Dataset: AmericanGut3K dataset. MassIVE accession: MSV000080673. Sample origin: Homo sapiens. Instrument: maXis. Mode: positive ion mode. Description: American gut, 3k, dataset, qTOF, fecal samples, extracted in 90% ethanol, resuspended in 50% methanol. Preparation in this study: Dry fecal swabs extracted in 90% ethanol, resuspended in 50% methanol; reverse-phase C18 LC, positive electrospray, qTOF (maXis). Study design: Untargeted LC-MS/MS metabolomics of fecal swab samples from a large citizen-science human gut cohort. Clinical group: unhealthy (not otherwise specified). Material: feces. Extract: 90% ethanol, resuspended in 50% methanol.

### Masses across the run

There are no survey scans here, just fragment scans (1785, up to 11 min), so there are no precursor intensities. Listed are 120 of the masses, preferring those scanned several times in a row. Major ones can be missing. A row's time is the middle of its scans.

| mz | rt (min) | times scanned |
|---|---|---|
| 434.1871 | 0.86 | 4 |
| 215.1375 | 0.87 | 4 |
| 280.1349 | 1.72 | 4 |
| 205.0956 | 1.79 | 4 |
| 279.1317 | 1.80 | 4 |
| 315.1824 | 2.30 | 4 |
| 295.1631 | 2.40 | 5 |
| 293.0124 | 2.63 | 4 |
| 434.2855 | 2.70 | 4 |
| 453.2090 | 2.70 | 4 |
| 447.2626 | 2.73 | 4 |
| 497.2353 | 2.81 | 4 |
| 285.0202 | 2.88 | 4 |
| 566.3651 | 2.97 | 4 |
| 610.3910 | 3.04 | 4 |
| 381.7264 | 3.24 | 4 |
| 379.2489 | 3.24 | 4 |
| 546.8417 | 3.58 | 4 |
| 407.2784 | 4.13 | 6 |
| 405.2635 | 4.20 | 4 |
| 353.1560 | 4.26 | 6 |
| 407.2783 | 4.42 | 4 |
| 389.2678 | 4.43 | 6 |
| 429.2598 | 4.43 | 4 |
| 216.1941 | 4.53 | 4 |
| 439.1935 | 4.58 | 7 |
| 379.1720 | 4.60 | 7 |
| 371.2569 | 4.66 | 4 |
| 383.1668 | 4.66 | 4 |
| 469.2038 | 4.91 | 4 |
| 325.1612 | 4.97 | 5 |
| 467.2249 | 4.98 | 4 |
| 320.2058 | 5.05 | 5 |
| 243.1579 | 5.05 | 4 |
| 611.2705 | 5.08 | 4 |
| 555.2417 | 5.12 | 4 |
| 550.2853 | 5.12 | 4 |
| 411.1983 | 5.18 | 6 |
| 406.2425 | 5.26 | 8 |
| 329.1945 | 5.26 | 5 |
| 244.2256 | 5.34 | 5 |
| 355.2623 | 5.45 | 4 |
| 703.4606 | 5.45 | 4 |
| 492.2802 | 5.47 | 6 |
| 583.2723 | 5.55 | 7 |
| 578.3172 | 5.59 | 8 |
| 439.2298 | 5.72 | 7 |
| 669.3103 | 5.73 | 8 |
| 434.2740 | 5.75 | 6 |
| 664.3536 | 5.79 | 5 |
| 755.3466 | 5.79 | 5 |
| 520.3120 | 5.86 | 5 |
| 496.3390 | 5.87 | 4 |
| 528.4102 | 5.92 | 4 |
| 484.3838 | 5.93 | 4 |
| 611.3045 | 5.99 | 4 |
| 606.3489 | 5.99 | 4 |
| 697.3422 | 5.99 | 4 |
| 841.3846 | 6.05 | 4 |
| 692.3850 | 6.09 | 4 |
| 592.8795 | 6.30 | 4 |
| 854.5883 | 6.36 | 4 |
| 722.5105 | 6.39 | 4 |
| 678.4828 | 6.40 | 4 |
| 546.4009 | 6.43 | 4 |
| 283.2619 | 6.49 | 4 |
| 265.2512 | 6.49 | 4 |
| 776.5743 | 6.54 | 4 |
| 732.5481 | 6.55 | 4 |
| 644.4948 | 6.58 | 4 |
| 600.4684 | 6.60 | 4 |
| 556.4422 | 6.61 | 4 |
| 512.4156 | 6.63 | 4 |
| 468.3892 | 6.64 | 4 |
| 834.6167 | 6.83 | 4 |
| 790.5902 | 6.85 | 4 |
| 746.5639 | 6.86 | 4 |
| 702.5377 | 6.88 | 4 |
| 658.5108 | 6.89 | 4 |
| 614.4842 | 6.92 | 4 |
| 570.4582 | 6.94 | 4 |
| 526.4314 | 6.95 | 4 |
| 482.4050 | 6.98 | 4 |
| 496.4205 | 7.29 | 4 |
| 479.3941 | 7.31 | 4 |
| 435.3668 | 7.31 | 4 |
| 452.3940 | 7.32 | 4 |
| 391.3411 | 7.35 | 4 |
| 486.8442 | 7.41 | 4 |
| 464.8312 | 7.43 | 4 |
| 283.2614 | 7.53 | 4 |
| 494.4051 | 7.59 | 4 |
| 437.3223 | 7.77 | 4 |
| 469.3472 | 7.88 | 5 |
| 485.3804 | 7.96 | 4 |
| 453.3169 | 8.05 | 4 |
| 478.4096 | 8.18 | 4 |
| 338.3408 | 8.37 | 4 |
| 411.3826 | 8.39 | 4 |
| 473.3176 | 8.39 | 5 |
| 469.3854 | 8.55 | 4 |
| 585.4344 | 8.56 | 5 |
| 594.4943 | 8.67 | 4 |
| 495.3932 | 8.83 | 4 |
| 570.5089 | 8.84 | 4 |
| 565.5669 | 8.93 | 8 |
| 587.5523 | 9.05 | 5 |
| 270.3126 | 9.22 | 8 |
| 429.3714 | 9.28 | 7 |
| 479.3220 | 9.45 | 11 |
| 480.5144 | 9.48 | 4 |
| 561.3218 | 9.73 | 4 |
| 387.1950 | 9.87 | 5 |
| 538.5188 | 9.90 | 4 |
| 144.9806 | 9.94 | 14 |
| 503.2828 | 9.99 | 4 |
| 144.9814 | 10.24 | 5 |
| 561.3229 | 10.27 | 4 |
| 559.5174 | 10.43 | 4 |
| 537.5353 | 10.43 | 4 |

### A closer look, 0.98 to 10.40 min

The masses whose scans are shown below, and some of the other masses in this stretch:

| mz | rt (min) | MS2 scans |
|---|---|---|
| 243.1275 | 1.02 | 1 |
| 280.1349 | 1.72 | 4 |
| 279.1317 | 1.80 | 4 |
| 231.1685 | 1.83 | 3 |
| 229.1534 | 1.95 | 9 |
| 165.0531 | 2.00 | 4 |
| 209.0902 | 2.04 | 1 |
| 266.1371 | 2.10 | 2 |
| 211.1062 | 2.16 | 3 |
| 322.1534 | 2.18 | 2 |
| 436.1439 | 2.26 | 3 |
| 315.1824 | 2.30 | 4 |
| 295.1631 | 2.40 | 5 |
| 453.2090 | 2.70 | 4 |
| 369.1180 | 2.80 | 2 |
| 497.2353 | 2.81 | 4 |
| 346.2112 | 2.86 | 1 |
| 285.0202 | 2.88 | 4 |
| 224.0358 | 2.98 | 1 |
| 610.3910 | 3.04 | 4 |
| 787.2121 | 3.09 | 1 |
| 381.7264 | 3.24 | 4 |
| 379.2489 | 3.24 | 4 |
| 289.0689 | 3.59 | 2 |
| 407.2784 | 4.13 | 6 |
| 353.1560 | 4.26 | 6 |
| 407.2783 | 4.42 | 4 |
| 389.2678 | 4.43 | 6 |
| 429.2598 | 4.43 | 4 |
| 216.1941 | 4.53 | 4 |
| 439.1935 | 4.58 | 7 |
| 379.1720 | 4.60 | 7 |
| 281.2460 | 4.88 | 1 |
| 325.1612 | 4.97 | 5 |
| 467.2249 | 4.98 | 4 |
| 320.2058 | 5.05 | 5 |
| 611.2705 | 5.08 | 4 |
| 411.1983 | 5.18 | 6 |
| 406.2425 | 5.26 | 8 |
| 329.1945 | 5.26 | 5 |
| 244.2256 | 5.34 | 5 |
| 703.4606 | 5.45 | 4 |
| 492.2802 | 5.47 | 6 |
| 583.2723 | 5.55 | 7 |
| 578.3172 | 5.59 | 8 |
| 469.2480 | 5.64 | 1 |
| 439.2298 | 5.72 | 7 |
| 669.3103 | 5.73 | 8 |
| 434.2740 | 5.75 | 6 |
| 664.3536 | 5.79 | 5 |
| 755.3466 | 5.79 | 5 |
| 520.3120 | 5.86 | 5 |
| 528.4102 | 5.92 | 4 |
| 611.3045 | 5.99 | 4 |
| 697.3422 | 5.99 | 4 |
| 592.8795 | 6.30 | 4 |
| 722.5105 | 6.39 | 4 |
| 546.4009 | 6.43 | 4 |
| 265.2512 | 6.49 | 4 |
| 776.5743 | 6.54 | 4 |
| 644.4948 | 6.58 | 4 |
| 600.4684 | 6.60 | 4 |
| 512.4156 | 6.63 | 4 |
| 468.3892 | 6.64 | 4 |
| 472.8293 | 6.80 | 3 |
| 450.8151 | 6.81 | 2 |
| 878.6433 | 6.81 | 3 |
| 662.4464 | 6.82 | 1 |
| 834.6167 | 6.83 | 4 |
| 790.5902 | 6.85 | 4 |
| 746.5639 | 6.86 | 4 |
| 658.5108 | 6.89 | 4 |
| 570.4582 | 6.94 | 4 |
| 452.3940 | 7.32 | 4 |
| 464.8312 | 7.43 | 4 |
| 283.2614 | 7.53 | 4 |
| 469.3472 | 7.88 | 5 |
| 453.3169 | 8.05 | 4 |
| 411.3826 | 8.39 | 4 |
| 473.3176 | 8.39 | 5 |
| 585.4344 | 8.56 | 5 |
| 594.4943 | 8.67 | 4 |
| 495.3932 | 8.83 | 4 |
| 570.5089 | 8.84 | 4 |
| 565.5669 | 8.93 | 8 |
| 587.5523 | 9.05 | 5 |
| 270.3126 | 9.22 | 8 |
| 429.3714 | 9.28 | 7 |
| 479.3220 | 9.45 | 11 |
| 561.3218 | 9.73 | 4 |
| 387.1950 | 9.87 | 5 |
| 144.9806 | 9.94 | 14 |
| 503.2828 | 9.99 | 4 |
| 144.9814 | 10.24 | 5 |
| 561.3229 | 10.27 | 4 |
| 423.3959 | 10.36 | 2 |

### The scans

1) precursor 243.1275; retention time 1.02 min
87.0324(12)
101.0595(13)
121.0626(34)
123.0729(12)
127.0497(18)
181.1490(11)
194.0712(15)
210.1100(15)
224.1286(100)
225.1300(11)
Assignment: No confident match or formula.

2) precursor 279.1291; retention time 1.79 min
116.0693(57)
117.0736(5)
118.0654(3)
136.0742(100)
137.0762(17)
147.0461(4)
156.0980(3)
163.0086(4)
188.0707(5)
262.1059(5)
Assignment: Tentative formulas, best first: C9H19N4O6+, score 0.21; C13H19N4OS+, score 0.09. Low-mass fragments fit 116.0693 C5H10NO2+.

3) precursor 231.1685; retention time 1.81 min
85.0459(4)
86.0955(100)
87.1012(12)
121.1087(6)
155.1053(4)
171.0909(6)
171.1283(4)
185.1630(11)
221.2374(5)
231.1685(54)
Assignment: Ion C11H23N2O3+, likely [M+H]+ of C11H22N2O3; structure open. Likely class: Carboxylic acids and derivatives. This scan alone may not settle the call.
Chance of each structure for C11H22N2O3 [M+H]+:
- CCCCNCC(=O)NC(C(=O)O)C(C)C: 29%
- H-Ile-Val-OH, CCC(C)C(N)C(=O)NC(C(=O)O)C(C)C: 3%
- Valylleucine, CC(C)CC(NC(=O)C(N)C(C)C)C(=O)O: 3%
- something else: 65%
Peak formulas, by exact mass:
- m/z 86.0955 C5H12N+
- m/z 155.1053 C9H15O2+ loss of C2H8N2O
- m/z 231.1685 C11H23N2O3+ precursor

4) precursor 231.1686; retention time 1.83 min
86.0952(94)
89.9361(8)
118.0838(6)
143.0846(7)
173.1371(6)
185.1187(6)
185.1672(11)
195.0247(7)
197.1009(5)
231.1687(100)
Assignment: The ion is C11H23N2O3+. This scan alone may not settle the call.

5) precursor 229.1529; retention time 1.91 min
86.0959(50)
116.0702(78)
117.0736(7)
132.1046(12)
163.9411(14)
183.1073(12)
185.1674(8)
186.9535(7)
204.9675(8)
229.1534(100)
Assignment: Ion C11H21N2O3+, likely [M+H]+ of C11H20N2O3; structure open. This scan alone may not settle the call.
Peak formulas, by exact mass:
- m/z 86.0959 C5H12N+
- m/z 116.0702 C5H10NO2+
- m/z 229.1534 C11H21N2O3+ precursor

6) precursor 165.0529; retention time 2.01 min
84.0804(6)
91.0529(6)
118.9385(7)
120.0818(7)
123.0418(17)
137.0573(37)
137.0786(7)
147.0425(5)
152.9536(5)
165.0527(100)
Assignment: Mass differences fit H2O to 147.0425, CO to 137.0573, C2H2O to 123.0418, C2H2O3 to 91.0529.

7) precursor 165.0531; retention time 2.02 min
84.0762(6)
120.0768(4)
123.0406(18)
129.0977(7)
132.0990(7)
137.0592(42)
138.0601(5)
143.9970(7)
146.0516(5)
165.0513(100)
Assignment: Ion formula probably C7H10NaO3+. This scan alone may not settle the call.

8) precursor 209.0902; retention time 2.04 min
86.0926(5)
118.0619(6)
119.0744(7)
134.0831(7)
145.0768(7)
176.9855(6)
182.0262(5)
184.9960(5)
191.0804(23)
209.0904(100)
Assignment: Mass differences fit H2O to 191.0804.

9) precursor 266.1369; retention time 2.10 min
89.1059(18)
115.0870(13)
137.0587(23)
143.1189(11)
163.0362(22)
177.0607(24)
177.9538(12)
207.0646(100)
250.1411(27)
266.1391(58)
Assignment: Ion formula probably C14H20NO4+. This scan alone may not settle the call.

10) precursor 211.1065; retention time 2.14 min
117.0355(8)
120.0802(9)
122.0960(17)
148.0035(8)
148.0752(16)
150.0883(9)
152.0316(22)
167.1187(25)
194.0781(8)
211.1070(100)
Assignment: The ion is C10H15N2O3+. This scan alone may not settle the call.

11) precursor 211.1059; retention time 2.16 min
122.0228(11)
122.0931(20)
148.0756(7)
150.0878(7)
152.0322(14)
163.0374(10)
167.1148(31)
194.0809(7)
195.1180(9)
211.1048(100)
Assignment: Tentative formulas, best first: C8H16N2NaO3+, score 0.13. Mass differences fit CO2 to 167.1148, C3H9N to 152.0322.

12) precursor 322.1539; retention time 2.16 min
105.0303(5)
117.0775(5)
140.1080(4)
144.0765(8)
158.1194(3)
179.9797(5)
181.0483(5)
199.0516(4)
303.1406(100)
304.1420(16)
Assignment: Ion formula probably C19H20N3O2+. This scan alone may not settle the call.

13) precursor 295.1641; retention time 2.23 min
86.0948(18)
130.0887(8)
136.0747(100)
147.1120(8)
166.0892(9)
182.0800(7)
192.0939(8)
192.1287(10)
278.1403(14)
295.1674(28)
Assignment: [M+H]+ of C15H22N2O4; a weak lead is H-Tyr-Leu-OH, CC(C)CC(NC(=O)C(N)Cc1ccc(O)cc1)C(=O)O or something close to it. Likely class: Carboxylic acids and derivatives.
Chance of each structure for C15H22N2O4 [M+H]+:
- H-Tyr-Leu-OH, CC(C)CC(NC(=O)C(N)Cc1ccc(O)cc1)C(=O)O: 7%
- H-Tyr-Ile-OH, CCC(C)C(NC(=O)C(N)Cc1ccc(O)cc1)C(=O)O: 4%
- something else: 89%
Peak formulas, by exact mass:
- m/z 136.0747 C8H10NO+
- m/z 147.1120 C6H15N2O2+
- m/z 182.0800 C9H12NO3+
- m/z 295.1674 C15H23N2O4+ precursor

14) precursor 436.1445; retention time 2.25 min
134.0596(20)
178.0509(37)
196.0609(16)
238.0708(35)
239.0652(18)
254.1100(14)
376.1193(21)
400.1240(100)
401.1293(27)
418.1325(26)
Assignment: Ion C17H26NO12+, likely [M+H]+ of C17H25NO12; structure open. This scan alone may not settle the call.
Chance of each structure for C17H25NO12 [M+H]+:
- CC(=O)NC1C(O)CC(O)(C(=O)O)OC1C(OC(C)=O)C(COC(C)=O)OC(C)=O: 9%
- CC(=O)NC1C(OC(C)=O)CC(O)(C(=O)O)OC1C(OC(C)=O)C(O)COC(C)=O: 3%
- something else: 88%
Peak formulas, by exact mass:
- m/z 134.0596 C8H8NO+
- m/z 196.0609 C9H10NO4+
- m/z 238.0708 C11H12NO5+
- m/z 400.1240 C17H22NO10+ loss of 2 H2O
- m/z 418.1325 C17H24NO11+ loss of H2O

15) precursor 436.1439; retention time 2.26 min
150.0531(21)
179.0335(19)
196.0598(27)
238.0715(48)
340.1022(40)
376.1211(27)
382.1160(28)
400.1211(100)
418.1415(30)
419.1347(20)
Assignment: Ion C17H26NO12+, likely [M+H]+ of C17H25NO12; structure open.
Chance of each structure for C17H25NO12 [M+H]+:
- CC(=O)NC1C(O)CC(O)(C(=O)O)OC1C(OC(C)=O)C(COC(C)=O)OC(C)=O: 9%
- CC(=O)NC1C(OC(C)=O)CC(O)(C(=O)O)OC1C(OC(C)=O)C(O)COC(C)=O: 4%
- something else: 87%
Peak formulas, by exact mass:
- m/z 179.0335 C9H7O4+
- m/z 196.0598 C9H10NO4+
- m/z 238.0715 C11H12NO5+
- m/z 340.1022 C15H18NO8+
- m/z 376.1211 C15H22NO10+ loss of C2H4O2
- m/z 400.1211 C17H22NO10+ loss of 2 H2O

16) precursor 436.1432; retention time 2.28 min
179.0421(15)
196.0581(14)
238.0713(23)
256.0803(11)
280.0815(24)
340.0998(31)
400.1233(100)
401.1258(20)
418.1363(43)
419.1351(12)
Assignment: Ion C17H26NO12+, likely [M+H]+ of C17H25NO12; structure open. This scan alone may not settle the call.
Chance of each structure for C17H25NO12 [M+H]+:
- CC(=O)NC1C(O)CC(O)(C(=O)O)OC1C(OC(C)=O)C(COC(C)=O)OC(C)=O: 9%
- CC(=O)NC1C(OC(C)=O)CC(O)(C(=O)O)OC1C(OC(C)=O)C(O)COC(C)=O: 3%
- something else: 88%
Peak formulas, by exact mass:
- m/z 238.0713 C11H12NO5+
- m/z 256.0803 C11H14NO6+
- m/z 400.1233 C17H22NO10+ loss of 2 H2O

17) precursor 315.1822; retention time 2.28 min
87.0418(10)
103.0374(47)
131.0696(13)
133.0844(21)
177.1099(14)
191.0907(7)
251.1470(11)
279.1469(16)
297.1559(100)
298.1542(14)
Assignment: Mass differences fit NH3 to 298.1542.

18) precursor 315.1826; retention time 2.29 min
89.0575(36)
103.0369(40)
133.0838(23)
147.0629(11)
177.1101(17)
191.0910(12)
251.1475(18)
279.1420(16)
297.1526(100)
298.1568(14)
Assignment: Probably not a sample metabolite as such: magnesium adduct ion, MgC15H31O3S+.

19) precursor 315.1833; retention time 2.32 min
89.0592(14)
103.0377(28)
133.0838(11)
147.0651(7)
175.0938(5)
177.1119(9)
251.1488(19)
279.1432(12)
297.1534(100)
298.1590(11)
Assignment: Probably not a sample metabolite as such: magnesium adduct ion, MgC15H31O3S+.

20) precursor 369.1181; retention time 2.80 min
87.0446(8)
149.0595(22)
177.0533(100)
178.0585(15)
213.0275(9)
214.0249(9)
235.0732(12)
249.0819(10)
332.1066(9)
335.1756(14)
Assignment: Ion C17H21O9+, likely [M+H]+ of C17H20O9; structure open.
Chance of each structure for C17H20O9 [M+H]+:
- 3-O-Feruloylquinic acid, COc1cc(C=CC(=O)OC2CC(O)(C(=O)O)CC(O)C2O)ccc1O: 10%
- something else: 90%
Peak formulas, by exact mass:
- m/z 87.0446 C4H7O2+
- m/z 149.0595 C9H9O2+
- m/z 177.0533 C10H9O3+

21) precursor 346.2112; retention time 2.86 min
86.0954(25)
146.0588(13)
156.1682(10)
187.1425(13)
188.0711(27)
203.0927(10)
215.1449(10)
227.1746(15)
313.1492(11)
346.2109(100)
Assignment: Ion formula probably C19H28N3O3+. This spectrum alone may not be enough to confirm it.

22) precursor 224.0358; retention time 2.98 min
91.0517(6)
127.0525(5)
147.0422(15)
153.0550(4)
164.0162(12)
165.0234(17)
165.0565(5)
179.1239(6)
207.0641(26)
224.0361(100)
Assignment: Unknown.

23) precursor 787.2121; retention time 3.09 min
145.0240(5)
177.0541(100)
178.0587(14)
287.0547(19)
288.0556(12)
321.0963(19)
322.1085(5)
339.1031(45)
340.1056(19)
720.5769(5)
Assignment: Ion formula probably C37H39O19+.
Chance of each structure for C37H38O19 [M+H]+:
- COc1cc(C=CC(=O)OCC2OC(OC3C(Oc4c(-c5ccc(O)cc5)oc5cc(O)cc(O)c5c4=O)OC(CO)C(O)C3O)C(O)C(O)C2O)ccc1O: 7%
- COc1cc(C=CC(=O)OC2C(Oc3c(-c4ccc(O)cc4)oc4cc(O)cc(O)c4c3=O)OC(CO)C(O)C2OC2OC(CO)C(O)C(O)C2O)ccc1O: 3%
- something else: 90%
Peak formulas, by exact mass:
- m/z 177.0541 C10H9O3+
- m/z 287.0547 C15H11O6+
- m/z 321.0963 C16H17O7+

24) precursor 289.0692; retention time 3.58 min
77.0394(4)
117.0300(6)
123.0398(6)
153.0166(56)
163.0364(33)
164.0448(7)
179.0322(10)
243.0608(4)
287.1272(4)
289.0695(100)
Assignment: Tentative formulas, best first: C10H14ClN4O4+, score 0.12. Low-mass fragments fit 77.0394 C6H5+.

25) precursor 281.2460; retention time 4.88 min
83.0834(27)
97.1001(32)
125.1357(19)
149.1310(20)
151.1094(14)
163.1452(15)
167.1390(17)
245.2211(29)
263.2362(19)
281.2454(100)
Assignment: Ion formula probably C18H33O2+.

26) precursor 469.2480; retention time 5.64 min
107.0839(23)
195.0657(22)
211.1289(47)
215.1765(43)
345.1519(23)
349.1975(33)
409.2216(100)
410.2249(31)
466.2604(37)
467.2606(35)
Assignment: Unknown.

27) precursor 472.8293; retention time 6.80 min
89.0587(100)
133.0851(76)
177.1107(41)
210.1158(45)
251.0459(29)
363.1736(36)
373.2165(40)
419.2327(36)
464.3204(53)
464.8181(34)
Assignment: Low-mass fragments fit 89.0587 C4H9O2+.

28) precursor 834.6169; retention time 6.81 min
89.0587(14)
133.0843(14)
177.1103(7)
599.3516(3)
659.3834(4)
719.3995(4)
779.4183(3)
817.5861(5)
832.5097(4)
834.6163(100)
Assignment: Ion formula probably C41H88NO15+. This scan alone may not settle the call.

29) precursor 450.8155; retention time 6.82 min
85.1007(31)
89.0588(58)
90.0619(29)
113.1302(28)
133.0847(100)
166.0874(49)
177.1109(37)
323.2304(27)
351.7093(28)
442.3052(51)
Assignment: Low-mass fragments fit 89.0588 C4H9O2+, 85.1007 C6H13+.

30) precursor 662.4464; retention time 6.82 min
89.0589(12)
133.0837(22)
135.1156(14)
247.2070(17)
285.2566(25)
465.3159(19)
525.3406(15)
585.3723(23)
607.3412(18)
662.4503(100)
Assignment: Low-mass fragments fit 89.0589 C4H9O2+.

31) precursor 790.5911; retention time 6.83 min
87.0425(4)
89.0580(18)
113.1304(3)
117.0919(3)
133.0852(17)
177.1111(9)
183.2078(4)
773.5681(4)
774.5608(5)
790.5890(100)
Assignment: The ion is C39H84NO14+. This scan alone may not settle the call.

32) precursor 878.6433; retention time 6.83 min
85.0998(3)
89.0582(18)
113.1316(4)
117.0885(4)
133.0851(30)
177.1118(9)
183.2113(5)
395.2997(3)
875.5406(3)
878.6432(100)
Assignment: Ion formula probably C43H92NO16+.
Chance of each structure for C43H88O16 [M+NH4]+:
- CCCCCCCCCCCCCOCCOCCOCCOCCOCCOCCOCCOCCOCCOCCOCCOCCOCCOCCOCCO: 31%
- something else: 69%
Peak formulas, by exact mass:
- m/z 113.1316 C8H17+
- m/z 133.0851 C6H13O3+
- m/z 183.2113 C13H27+
- m/z 395.2997 C20H43O7+
- m/z 878.6432 C43H92NO16+ precursor

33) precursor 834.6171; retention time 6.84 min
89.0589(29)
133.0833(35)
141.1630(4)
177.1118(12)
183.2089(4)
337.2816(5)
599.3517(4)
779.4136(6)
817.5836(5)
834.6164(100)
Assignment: Ion formula probably C41H88NO15+. This scan alone may not settle the call.

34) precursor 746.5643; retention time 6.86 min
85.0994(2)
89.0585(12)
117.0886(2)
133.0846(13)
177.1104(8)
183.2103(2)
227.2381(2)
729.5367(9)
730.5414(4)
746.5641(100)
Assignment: Ion C37H80NO13+, likely [M+NH4]+ of C37H76O13; structure open. This scan alone may not settle the call.
Chance of each structure for C37H76O13 [M+NH4]+:
- CCCCCCCCCCCCCOCCOCCOCCOCCOCCOCCOCCOCCOCCOCCOCCOCCO: 21%
- CC(C)CCCCCCCCCCOCCOCCOCCOCCOCCOCCOCCOCCOCCOCCOCCOCCO: 6%
- something else: 73%
Peak formulas, by exact mass:
- m/z 89.0585 C4H9O2+
- m/z 133.0846 C6H13O3+
- m/z 183.2103 C13H27+
- m/z 729.5367 C37H77O13+ loss of NH3
- m/z 746.5641 C37H80NO13+ precursor

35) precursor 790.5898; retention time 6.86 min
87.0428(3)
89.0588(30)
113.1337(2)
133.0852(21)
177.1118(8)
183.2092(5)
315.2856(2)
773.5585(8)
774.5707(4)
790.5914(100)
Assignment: Ion C39H84NO14+, likely [M+NH4]+ of C39H80O14; structure open. Likely class: Organooxygen compounds.
Chance of each structure for C39H80O14 [M+NH4]+:
- CCCCCCCCCCCCCOCCOCCOCCOCCOCCOCCOCCOCCOCCOCCOCCOCCOCCO: 37%
- CC(C)CCCCCCCCCCOCCOCCOCCOCCOCCOCCOCCOCCOCCOCCOCCOCCOCCO: 6%
- something else: 57%
Peak formulas, by exact mass:
- m/z 87.0428 C4H7O2+
- m/z 89.0588 C4H9O2+
- m/z 133.0852 C6H13O3+
- m/z 183.2092 C13H27+
- m/z 773.5585 C39H81O14+ loss of NH3
- m/z 790.5914 C39H84NO14+ precursor

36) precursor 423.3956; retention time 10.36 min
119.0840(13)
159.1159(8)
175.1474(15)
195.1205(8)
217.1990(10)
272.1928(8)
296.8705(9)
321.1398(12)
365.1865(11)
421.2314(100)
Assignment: Low-mass fragments fit 159.1159 C12H15+.

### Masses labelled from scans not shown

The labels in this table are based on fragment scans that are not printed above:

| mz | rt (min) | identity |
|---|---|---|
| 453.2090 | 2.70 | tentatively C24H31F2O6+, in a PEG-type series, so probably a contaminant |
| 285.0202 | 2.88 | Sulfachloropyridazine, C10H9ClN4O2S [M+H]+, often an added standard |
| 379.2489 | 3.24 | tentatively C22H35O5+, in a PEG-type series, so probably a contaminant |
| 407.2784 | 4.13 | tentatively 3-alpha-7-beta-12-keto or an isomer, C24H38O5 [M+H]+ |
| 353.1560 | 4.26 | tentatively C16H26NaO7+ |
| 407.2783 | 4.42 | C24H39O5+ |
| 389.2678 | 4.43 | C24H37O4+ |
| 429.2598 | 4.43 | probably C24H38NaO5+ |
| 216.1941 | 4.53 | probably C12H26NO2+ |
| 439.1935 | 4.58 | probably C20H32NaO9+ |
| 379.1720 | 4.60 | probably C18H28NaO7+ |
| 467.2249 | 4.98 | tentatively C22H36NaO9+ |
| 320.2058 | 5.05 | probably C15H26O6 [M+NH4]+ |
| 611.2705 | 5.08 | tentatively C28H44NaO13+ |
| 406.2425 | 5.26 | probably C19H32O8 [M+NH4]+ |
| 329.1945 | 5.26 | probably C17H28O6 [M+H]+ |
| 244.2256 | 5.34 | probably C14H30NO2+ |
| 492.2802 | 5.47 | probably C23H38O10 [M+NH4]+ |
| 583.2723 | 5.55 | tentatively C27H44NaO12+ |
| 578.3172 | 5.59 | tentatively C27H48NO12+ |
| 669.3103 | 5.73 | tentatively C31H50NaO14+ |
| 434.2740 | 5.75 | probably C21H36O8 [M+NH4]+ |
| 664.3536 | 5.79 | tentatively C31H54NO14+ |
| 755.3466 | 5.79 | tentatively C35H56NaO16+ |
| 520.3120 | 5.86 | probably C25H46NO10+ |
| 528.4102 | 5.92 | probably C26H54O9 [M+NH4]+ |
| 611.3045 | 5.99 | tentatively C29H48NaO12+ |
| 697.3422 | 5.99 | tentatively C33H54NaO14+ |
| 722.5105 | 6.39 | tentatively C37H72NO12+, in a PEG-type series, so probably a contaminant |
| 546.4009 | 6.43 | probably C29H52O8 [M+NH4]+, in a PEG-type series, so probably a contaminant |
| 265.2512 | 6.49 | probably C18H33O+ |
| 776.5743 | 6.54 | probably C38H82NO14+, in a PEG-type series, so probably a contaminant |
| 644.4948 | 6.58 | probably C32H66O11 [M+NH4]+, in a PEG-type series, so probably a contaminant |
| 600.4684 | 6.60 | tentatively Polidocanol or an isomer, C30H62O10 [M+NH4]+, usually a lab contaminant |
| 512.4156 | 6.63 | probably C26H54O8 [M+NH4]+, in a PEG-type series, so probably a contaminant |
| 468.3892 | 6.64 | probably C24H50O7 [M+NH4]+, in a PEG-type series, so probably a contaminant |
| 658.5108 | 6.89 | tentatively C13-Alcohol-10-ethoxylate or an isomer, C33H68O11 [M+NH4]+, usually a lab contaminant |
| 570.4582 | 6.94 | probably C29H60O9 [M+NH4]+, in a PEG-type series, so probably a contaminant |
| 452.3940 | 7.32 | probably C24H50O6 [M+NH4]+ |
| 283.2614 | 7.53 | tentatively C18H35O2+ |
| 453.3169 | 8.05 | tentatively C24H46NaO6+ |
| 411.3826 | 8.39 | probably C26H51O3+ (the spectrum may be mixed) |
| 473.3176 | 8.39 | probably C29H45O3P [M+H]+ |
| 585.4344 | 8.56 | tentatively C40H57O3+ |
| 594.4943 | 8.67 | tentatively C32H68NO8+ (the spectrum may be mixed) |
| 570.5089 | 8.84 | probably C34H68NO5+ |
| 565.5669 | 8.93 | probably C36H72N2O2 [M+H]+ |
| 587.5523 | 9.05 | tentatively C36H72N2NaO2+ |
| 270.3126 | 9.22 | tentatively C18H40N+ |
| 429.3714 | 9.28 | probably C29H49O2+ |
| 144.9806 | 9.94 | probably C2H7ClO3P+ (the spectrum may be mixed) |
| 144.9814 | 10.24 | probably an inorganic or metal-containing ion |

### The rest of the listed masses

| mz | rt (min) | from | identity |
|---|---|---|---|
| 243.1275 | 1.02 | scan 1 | unassigned |
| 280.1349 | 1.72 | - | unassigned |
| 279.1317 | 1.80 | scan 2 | unassigned |
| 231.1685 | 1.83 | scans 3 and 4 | probably C11H22N2O3 [M+H]+ |
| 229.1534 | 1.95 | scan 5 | probably C11H20N2O3 [M+H]+ |
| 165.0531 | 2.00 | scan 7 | tentatively C7H10NaO3+ |
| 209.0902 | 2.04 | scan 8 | unassigned |
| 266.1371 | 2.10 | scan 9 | tentatively C14H20NO4+ |
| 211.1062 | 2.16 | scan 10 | probably C10H15N2O3+ |
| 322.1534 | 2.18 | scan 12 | tentatively C19H20N3O2+ |
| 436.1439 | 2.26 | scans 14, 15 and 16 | probably C17H25NO12 [M+H]+ |
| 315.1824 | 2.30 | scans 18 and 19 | probably a magnesium adduct ion, in a PEG-type series, so probably a contaminant |
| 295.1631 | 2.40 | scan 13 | tentatively H-Tyr-Leu-OH or an isomer, C15H22N2O4 [M+H]+ |
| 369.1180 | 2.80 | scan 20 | probably C17H20O9 [M+H]+ |
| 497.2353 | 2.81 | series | likely an ethoxylated polymer, in a series with steps of C2H4O |
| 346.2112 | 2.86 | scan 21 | tentatively C19H28N3O3+ |
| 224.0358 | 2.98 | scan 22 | unassigned |
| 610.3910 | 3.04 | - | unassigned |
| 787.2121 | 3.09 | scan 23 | tentatively C37H39O19+ |
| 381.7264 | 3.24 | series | likely an ethoxylated polymer, in a series with steps of C2H4O |
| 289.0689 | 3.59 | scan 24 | unassigned |
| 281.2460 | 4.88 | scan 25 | tentatively C18H33O2+ |
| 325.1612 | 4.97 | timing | probably [M+Na]+ of the molecule that gives 320.2058 (C15H26O6) |
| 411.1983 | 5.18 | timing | probably [M+Na]+ of the molecule that gives 406.2425 (C19H32O8) |
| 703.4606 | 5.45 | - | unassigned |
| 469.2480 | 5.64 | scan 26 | unassigned |
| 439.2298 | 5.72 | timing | probably [M+Na]+ of the molecule that gives 434.2740 (C21H36O8) |
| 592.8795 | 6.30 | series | likely an ethoxylated polymer, in a series with steps of C2H4O |
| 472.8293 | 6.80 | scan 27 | unassigned |
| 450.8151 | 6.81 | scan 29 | unassigned |
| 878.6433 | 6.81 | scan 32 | tentatively C43H92NO16+, in a PEG-type series, so probably a contaminant |
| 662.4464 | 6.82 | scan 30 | unassigned |
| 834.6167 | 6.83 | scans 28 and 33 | tentatively C41H88NO15+, in a PEG-type series, so probably a contaminant |
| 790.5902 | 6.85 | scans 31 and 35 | probably C39H80O14 [M+NH4]+, in a PEG-type series, so probably a contaminant |
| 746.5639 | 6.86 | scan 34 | probably C37H76O13 [M+NH4]+, in a PEG-type series, so probably a contaminant |
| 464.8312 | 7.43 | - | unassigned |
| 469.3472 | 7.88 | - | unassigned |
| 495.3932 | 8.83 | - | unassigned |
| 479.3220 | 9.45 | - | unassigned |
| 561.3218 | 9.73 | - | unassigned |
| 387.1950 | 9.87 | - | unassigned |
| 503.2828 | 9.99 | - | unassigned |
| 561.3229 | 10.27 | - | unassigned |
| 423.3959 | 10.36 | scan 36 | unassigned |

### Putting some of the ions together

- At 5.05 min, 2 masses probably come from one molecule, C15H26O6: 320.2058 [M+NH4]+ and 325.1612 [M+Na]+.
- At 5.26 min, 2 masses probably come from one molecule, C19H32O8: 406.2425 [M+NH4]+ and 411.1983 [M+Na]+.
- At 5.75 min, 2 masses probably come from one molecule, C21H36O8: 434.2740 [M+NH4]+ and 439.2298 [M+Na]+.